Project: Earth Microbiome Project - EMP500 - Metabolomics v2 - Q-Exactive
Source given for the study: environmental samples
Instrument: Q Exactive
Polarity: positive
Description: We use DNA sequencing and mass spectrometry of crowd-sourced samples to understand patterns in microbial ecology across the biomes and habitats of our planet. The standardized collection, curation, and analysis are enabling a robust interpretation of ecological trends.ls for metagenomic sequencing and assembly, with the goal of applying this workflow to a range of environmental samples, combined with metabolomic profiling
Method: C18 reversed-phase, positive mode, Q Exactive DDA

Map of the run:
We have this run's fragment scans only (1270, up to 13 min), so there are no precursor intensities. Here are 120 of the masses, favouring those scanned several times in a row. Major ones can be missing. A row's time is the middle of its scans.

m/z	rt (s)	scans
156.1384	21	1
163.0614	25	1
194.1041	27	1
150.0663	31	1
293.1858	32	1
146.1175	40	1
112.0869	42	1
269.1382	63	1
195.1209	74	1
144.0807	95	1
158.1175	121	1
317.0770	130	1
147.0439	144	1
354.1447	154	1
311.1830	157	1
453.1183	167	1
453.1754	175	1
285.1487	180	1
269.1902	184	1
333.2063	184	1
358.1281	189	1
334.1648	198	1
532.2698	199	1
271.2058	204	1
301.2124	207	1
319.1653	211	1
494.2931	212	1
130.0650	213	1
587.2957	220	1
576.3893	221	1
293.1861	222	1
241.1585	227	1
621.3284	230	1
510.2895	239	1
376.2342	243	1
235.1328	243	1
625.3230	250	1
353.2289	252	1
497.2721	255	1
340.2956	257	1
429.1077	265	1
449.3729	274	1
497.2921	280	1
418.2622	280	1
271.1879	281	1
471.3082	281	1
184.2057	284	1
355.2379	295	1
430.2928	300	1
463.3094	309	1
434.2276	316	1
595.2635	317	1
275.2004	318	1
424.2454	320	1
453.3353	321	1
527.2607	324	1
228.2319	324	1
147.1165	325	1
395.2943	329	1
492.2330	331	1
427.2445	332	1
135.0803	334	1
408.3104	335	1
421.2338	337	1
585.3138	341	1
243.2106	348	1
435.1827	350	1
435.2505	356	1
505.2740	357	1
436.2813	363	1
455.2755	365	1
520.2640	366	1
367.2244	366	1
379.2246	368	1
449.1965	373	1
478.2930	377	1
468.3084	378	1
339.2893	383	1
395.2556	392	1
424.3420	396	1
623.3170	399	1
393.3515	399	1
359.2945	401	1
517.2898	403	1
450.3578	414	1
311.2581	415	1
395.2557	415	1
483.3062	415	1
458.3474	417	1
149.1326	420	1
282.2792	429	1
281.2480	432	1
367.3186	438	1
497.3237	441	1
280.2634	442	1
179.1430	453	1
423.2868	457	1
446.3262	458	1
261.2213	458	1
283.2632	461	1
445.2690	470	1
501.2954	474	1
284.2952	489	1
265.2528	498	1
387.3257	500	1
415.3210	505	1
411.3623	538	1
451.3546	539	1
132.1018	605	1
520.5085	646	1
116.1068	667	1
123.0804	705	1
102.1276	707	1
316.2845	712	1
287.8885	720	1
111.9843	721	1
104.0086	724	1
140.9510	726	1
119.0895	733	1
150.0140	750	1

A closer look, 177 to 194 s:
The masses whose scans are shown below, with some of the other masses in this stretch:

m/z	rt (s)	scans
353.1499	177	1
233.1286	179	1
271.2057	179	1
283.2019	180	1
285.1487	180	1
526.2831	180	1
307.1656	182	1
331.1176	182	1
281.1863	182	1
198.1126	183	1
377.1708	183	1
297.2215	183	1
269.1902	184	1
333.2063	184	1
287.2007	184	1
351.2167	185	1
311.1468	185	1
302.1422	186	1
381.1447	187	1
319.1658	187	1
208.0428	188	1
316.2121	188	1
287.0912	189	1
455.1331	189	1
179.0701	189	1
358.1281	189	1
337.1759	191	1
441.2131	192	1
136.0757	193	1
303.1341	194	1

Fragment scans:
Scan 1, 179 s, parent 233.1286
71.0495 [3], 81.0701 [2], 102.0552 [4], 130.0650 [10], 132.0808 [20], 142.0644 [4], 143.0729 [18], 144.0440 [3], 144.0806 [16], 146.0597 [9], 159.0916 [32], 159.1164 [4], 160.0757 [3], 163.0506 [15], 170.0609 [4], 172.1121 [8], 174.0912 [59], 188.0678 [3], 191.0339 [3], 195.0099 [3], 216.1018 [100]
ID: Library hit: Tryptophan ethyl ester; C13H16N2O2; [M+H]+; CCOC(=O)C(N)Cc1c[nH]c2ccccc12. Compound class: Carboxylic acids and derivatives.
Assigned peaks: 216.1018 = C13H14NO2+ (NH3 lost) | 174.0912 = C11H12NO+ (C2H5NO lost) | 172.1121 = C12H14N+ (CH3NO2 lost) | 170.0609 = C11H8NO+ | 160.0757 = C10H10NO+ (C3H7NO lost) | 159.0916 = C10H11N2+ tryptophan immonium | 146.0597 = C9H8NO+ (C4H9NO lost) | 144.0806 = C10H10N+ (C3H7NO2 lost) | 144.0440 = C9H6NO+ (C4H11NO lost) | 143.0729 = C10H9N+• | 142.0644 = C10H8N+ (C3H9NO2 lost) | 132.0808 = C9H10N+ (*Cc1c[nH]c2ccccc12) | 130.0650 = C9H8N+ indolylmethyl (quinolinium) | 102.0552 = C4H8NO2+ (*C(N)C(=O)OCC)

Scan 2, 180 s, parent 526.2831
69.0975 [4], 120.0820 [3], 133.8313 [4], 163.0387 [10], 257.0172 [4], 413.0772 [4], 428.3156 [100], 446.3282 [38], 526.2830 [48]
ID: Ion formula probably C27H44NO7S+. Confidence 0.73. Likely class: Steroids and steroid derivatives.
Assigned peaks: 526.2830 = C27H44NO7S+ precursor | 428.3156 = C27H42NO3+ (H2O4S lost) | 163.0387 = C9H7O3+

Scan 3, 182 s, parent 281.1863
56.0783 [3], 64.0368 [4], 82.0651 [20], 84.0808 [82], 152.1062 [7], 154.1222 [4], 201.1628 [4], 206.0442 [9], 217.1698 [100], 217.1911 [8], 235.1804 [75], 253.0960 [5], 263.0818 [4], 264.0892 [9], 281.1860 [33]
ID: Ion formula probably C15H25N2O3+. Confidence 0.62.
Assigned peaks: 281.1860 = C15H25N2O3+ precursor | 235.1804 = C14H23N2O+ (CH2O2 lost) | 217.1698 = C14H21N2+ (CH2O2 + H2O lost) | 154.1222 = C9H16NO+ | 152.1062 = C9H14NO+ | 84.0808 = C5H10N+ | 82.0651 = C5H8N+

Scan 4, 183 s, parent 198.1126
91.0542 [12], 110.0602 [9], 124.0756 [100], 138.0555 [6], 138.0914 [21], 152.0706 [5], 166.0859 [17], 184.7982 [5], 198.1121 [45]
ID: C10H16NO3+; most likely C10H15NO3 as [M+H]+. No structure assigned. Confidence 0.71.
Assigned peaks: 198.1121 = C10H16NO3+ precursor | 166.0859 = C9H12NO2+ (CH4O lost) | 152.0706 = C8H10NO2+ (C2H6O lost) | 138.0914 = C8H12NO+ (C2H4O2 lost) | 138.0555 = C7H8NO2+ (C3H8O lost) | 124.0756 = C7H10NO+ (C3H6O2 lost) | 110.0602 = C6H8NO+ (C4H8O2 lost) | 91.0542 = C7H7+

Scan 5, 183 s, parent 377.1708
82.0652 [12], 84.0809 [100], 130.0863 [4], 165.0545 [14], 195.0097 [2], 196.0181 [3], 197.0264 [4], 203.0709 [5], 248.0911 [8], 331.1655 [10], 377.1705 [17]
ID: Ion formula probably C19H25N2O6+. Another ion of the same compound would help confirm this. Confidence 0.72.
Assigned peaks: 377.1705 = C19H25N2O6+ precursor | 331.1655 = C18H23N2O4+ (CH2O2 lost) | 248.0911 = C13H14NO4+ | 203.0709 = C12H11O3+ | 165.0545 = C9H9O3+ | 130.0863 = C6H12NO2+ | 84.0809 = C5H10N+ | 82.0652 = C5H8N+

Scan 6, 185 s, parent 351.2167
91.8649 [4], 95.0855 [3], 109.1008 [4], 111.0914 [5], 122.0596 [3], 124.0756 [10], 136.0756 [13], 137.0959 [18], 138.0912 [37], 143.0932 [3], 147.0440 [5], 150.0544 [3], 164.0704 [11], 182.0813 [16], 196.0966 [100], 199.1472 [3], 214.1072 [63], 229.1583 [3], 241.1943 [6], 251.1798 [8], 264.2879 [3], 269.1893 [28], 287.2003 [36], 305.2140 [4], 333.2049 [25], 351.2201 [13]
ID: Composition C20H31O5+; not identified further. Another ion of the same compound would help confirm this. Much of the strong signal is not assigned to this ion.

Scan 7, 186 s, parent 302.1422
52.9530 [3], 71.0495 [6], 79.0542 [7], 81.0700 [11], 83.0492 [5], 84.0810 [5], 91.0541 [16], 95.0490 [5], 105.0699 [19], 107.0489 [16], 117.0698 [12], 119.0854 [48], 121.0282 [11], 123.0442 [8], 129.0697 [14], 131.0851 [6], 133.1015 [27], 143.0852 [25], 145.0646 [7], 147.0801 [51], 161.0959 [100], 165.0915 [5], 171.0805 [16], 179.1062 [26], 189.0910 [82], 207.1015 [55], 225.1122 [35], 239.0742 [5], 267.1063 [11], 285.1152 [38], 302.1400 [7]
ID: C14H24NO4S+; most likely C14H20O4S as [M+NH4]+. No structure assigned. Confidence 0.91.
Assigned peaks: 302.1400 = C14H24NO4S+ precursor | 285.1152 = C14H21O4S+ (NH3 lost) | 239.0742 = C12H15O3S+ | 225.1122 = C12H17O4+ (C2H7NS lost) | 207.1015 = C12H15O3+ | 189.0910 = C12H13O2+ | 179.1062 = C11H15O2+ | 171.0805 = C12H11O+ | 165.0915 = C10H13O2+ | 161.0959 = C11H13O+ | 147.0801 = C10H11O+ | 145.0646 = C10H9O+ | 143.0852 = C11H11+ | 133.1015 = C10H13+ | 131.0851 = C10H11+ | 129.0697 = C10H9+ | 123.0442 = C7H7O2+ | 121.0282 = C7H5O2+ | 119.0854 = C9H11+ | 117.0698 = C9H9+ | 107.0489 = C7H7O+ | 105.0699 = C8H9+ | 95.0490 = C6H7O+ | 91.0541 = C7H7+ | 83.0492 = C5H7O+ | 81.0700 = C6H9+ | 79.0542 = C6H7+ | 71.0495 = C4H7O+

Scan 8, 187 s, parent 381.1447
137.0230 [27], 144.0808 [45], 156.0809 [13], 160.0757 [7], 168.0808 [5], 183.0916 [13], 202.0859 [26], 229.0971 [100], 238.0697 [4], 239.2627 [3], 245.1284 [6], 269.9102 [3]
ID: C21H21N2O5+; most likely C21H20N2O5 as [M+H]+. No structure assigned. Confidence 0.92.
Assigned peaks: 245.1284 = C14H17N2O2+ | 229.0971 = C13H13N2O2+ | 202.0859 = C12H12NO2+ | 183.0916 = C12H11N2+ | 168.0808 = C12H10N+ | 160.0757 = C10H10NO+ | 156.0809 = C11H10N+ | 144.0808 = C10H10N+ | 137.0230 = C7H5O3+

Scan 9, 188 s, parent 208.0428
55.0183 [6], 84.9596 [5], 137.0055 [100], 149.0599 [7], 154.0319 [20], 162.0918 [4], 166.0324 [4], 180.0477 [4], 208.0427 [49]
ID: Ion formula probably C10H10NO2S+. Confidence 0.63.
Assigned peaks: 208.0427 = C10H10NO2S+ precursor | 180.0477 = C9H10NOS+ (CO lost) | 166.0324 = C8H8NOS+ (C2H2O lost) | 154.0319 = C7H8NOS+ (C3H2O lost) | 149.0599 = C9H9O2+ (CHNS lost) | 137.0055 = C7H5OS+ (C3H5NO lost) | 55.0183 = C3H3O+

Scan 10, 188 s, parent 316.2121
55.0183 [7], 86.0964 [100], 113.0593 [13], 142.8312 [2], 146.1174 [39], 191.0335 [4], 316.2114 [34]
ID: C16H30NO5+; most likely C16H29NO5 as [M+H]+. No structure assigned. A better scan would help confirm this. Confidence 0.82.
Assigned peaks: 316.2114 = C16H30NO5+ precursor | 146.1174 = C7H16NO2+ | 113.0593 = C6H9O2+ | 86.0964 = C5H12N+ | 55.0183 = C3H3O+
Candidates for C16H29NO5 [M+H]+, with the chance of each: CC(C)CC(NC(=O)CCCCCCCCC(=O)O)C(=O)O (in silico): 8% | CCC(C)C(NC(=O)CCCCCCCCC(=O)O)C(=O)O (in silico): 4% | not listed: 88%

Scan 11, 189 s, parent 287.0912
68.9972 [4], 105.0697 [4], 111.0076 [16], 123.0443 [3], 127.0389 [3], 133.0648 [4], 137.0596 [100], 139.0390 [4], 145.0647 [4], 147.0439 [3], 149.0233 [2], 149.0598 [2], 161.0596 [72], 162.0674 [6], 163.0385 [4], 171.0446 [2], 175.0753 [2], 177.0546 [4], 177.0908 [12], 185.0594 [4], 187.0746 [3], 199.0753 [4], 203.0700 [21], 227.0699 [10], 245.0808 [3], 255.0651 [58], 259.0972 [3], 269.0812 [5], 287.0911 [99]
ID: Composition C16H15O5+; not identified further. Confidence 0.99.
Assigned peaks: 287.0911 = C16H15O5+ precursor | 269.0812 = C16H13O4+ (H2O lost) | 255.0651 = C15H11O4+ (CH4O lost) | 227.0699 = C14H11O3+ (C2H4O2 lost) | 203.0700 = C12H11O3+ (C4H4O2 lost) | 185.0594 = C12H9O2+ | 177.0546 = C10H9O3+ | 163.0385 = C9H7O3+ | 161.0596 = C10H9O2+ | 139.0390 = C7H7O3+ | 137.0596 = C8H9O2+ | 111.0076 = C5H3O3+ | 68.9972 = C3HO2+

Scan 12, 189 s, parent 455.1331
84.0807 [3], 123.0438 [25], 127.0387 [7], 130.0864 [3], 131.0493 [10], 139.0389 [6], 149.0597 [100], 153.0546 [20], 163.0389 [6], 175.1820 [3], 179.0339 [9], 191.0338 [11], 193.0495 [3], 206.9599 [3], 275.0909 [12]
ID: Ion formula probably C24H23O9+. Confidence 0.50.
Assigned peaks: 275.0909 = C15H15O5+ | 191.0338 = C10H7O4+ | 179.0339 = C9H7O4+ | 163.0389 = C9H7O3+ | 153.0546 = C8H9O3+ | 149.0597 = C9H9O2+ | 139.0389 = C7H7O3+ | 131.0493 = C9H7O+ | 127.0387 = C6H7O3+ | 123.0438 = C7H7O2+

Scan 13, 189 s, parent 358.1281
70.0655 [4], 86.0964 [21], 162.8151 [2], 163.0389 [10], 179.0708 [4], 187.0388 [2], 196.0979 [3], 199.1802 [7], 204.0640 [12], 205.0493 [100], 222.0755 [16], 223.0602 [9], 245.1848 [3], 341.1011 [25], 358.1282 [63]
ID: Ion formula probably C19H20NO6+. Confidence 0.71.
Assigned peaks: 358.1282 = C19H20NO6+ precursor | 341.1011 = C19H17O6+ (NH3 lost) | 223.0602 = C11H11O5+ | 222.0755 = C11H12NO4+ | 205.0493 = C11H9O4+ | 163.0389 = C9H7O3+ | 86.0964 = C5H12N+

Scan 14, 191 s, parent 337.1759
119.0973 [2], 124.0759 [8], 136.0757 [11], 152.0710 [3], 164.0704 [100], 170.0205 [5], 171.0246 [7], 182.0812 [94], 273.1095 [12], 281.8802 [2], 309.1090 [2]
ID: C17H25N2O5+; most likely C17H24N2O5 as [M+H]+. No structure assigned. A better scan would help confirm this. Confidence 0.76.
Assigned peaks: 182.0812 = C9H12NO3+ | 164.0704 = C9H10NO2+ | 136.0757 = C8H10NO+ | 124.0759 = C7H10NO+

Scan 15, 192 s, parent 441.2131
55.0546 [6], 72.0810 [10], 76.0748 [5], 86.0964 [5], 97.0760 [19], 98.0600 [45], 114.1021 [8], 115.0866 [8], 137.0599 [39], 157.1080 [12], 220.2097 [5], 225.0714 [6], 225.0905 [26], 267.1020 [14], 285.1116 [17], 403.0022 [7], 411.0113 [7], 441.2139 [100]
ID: C23H29N4O5+; most likely C23H28N4O5 as [M+H]+. No structure assigned. Confidence 0.72.
Assigned peaks: 441.2139 = C23H29N4O5+ precursor | 285.1116 = C17H17O4+ | 267.1020 = C17H15O3+ | 225.0905 = C15H13O2+ | 157.1080 = C6H13N4O+ | 137.0599 = C8H9O2+ | 115.0866 = C5H11N2O+ | 114.1021 = C5H12N3+ | 98.0600 = C5H8NO+ | 97.0760 = C5H9N2+ | 86.0964 = C5H12N+ | 76.0748 = C3H10NO+ | 72.0810 = C4H10N+ | 55.0546 = C4H7+
Candidates for C23H28N4O5 [M+H]+, with the chance of each: N=C(N)NCCCCNC(=O)C1c2cc(CCC(=O)O)ccc2OC1c1ccc(O)cc1 (in silico): 13% | N=C(N)NCCCCNC(=O)C1C(c2ccc(O)cc2)C(C(=O)O)C1c1ccc(O)cc1 (in silico): 3% | not listed: 84%

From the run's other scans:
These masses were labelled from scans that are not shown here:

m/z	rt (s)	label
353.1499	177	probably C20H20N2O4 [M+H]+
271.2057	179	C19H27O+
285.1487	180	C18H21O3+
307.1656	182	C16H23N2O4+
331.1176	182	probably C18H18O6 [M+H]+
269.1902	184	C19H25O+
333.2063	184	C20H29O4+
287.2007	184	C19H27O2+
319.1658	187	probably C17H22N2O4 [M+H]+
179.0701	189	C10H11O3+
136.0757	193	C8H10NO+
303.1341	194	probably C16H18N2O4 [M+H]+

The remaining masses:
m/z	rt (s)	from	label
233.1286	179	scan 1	putatively Tryptophan ethyl ester, C13H16N2O2 [M+H]+
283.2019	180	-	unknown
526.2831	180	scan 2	tentatively C27H44NO7S+
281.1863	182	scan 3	tentatively C15H25N2O3+
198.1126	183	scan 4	probably C10H15NO3 [M+H]+
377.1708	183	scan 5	tentatively C19H25N2O6+
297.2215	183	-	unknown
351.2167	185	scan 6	probably C20H31O5+ (the spectrum may be mixed)
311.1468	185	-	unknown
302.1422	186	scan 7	probably C14H20O4S [M+NH4]+
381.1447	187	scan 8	probably C21H20N2O5 [M+H]+
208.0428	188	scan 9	tentatively C10H10NO2S+
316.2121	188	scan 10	probably C16H29NO5 [M+H]+
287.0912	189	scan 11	C16H15O5+
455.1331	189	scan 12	tentatively C24H23O9+
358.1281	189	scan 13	tentatively C19H20NO6+
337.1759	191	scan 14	probably C17H24N2O5 [M+H]+
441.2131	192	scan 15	probably C23H28N4O5 [M+H]+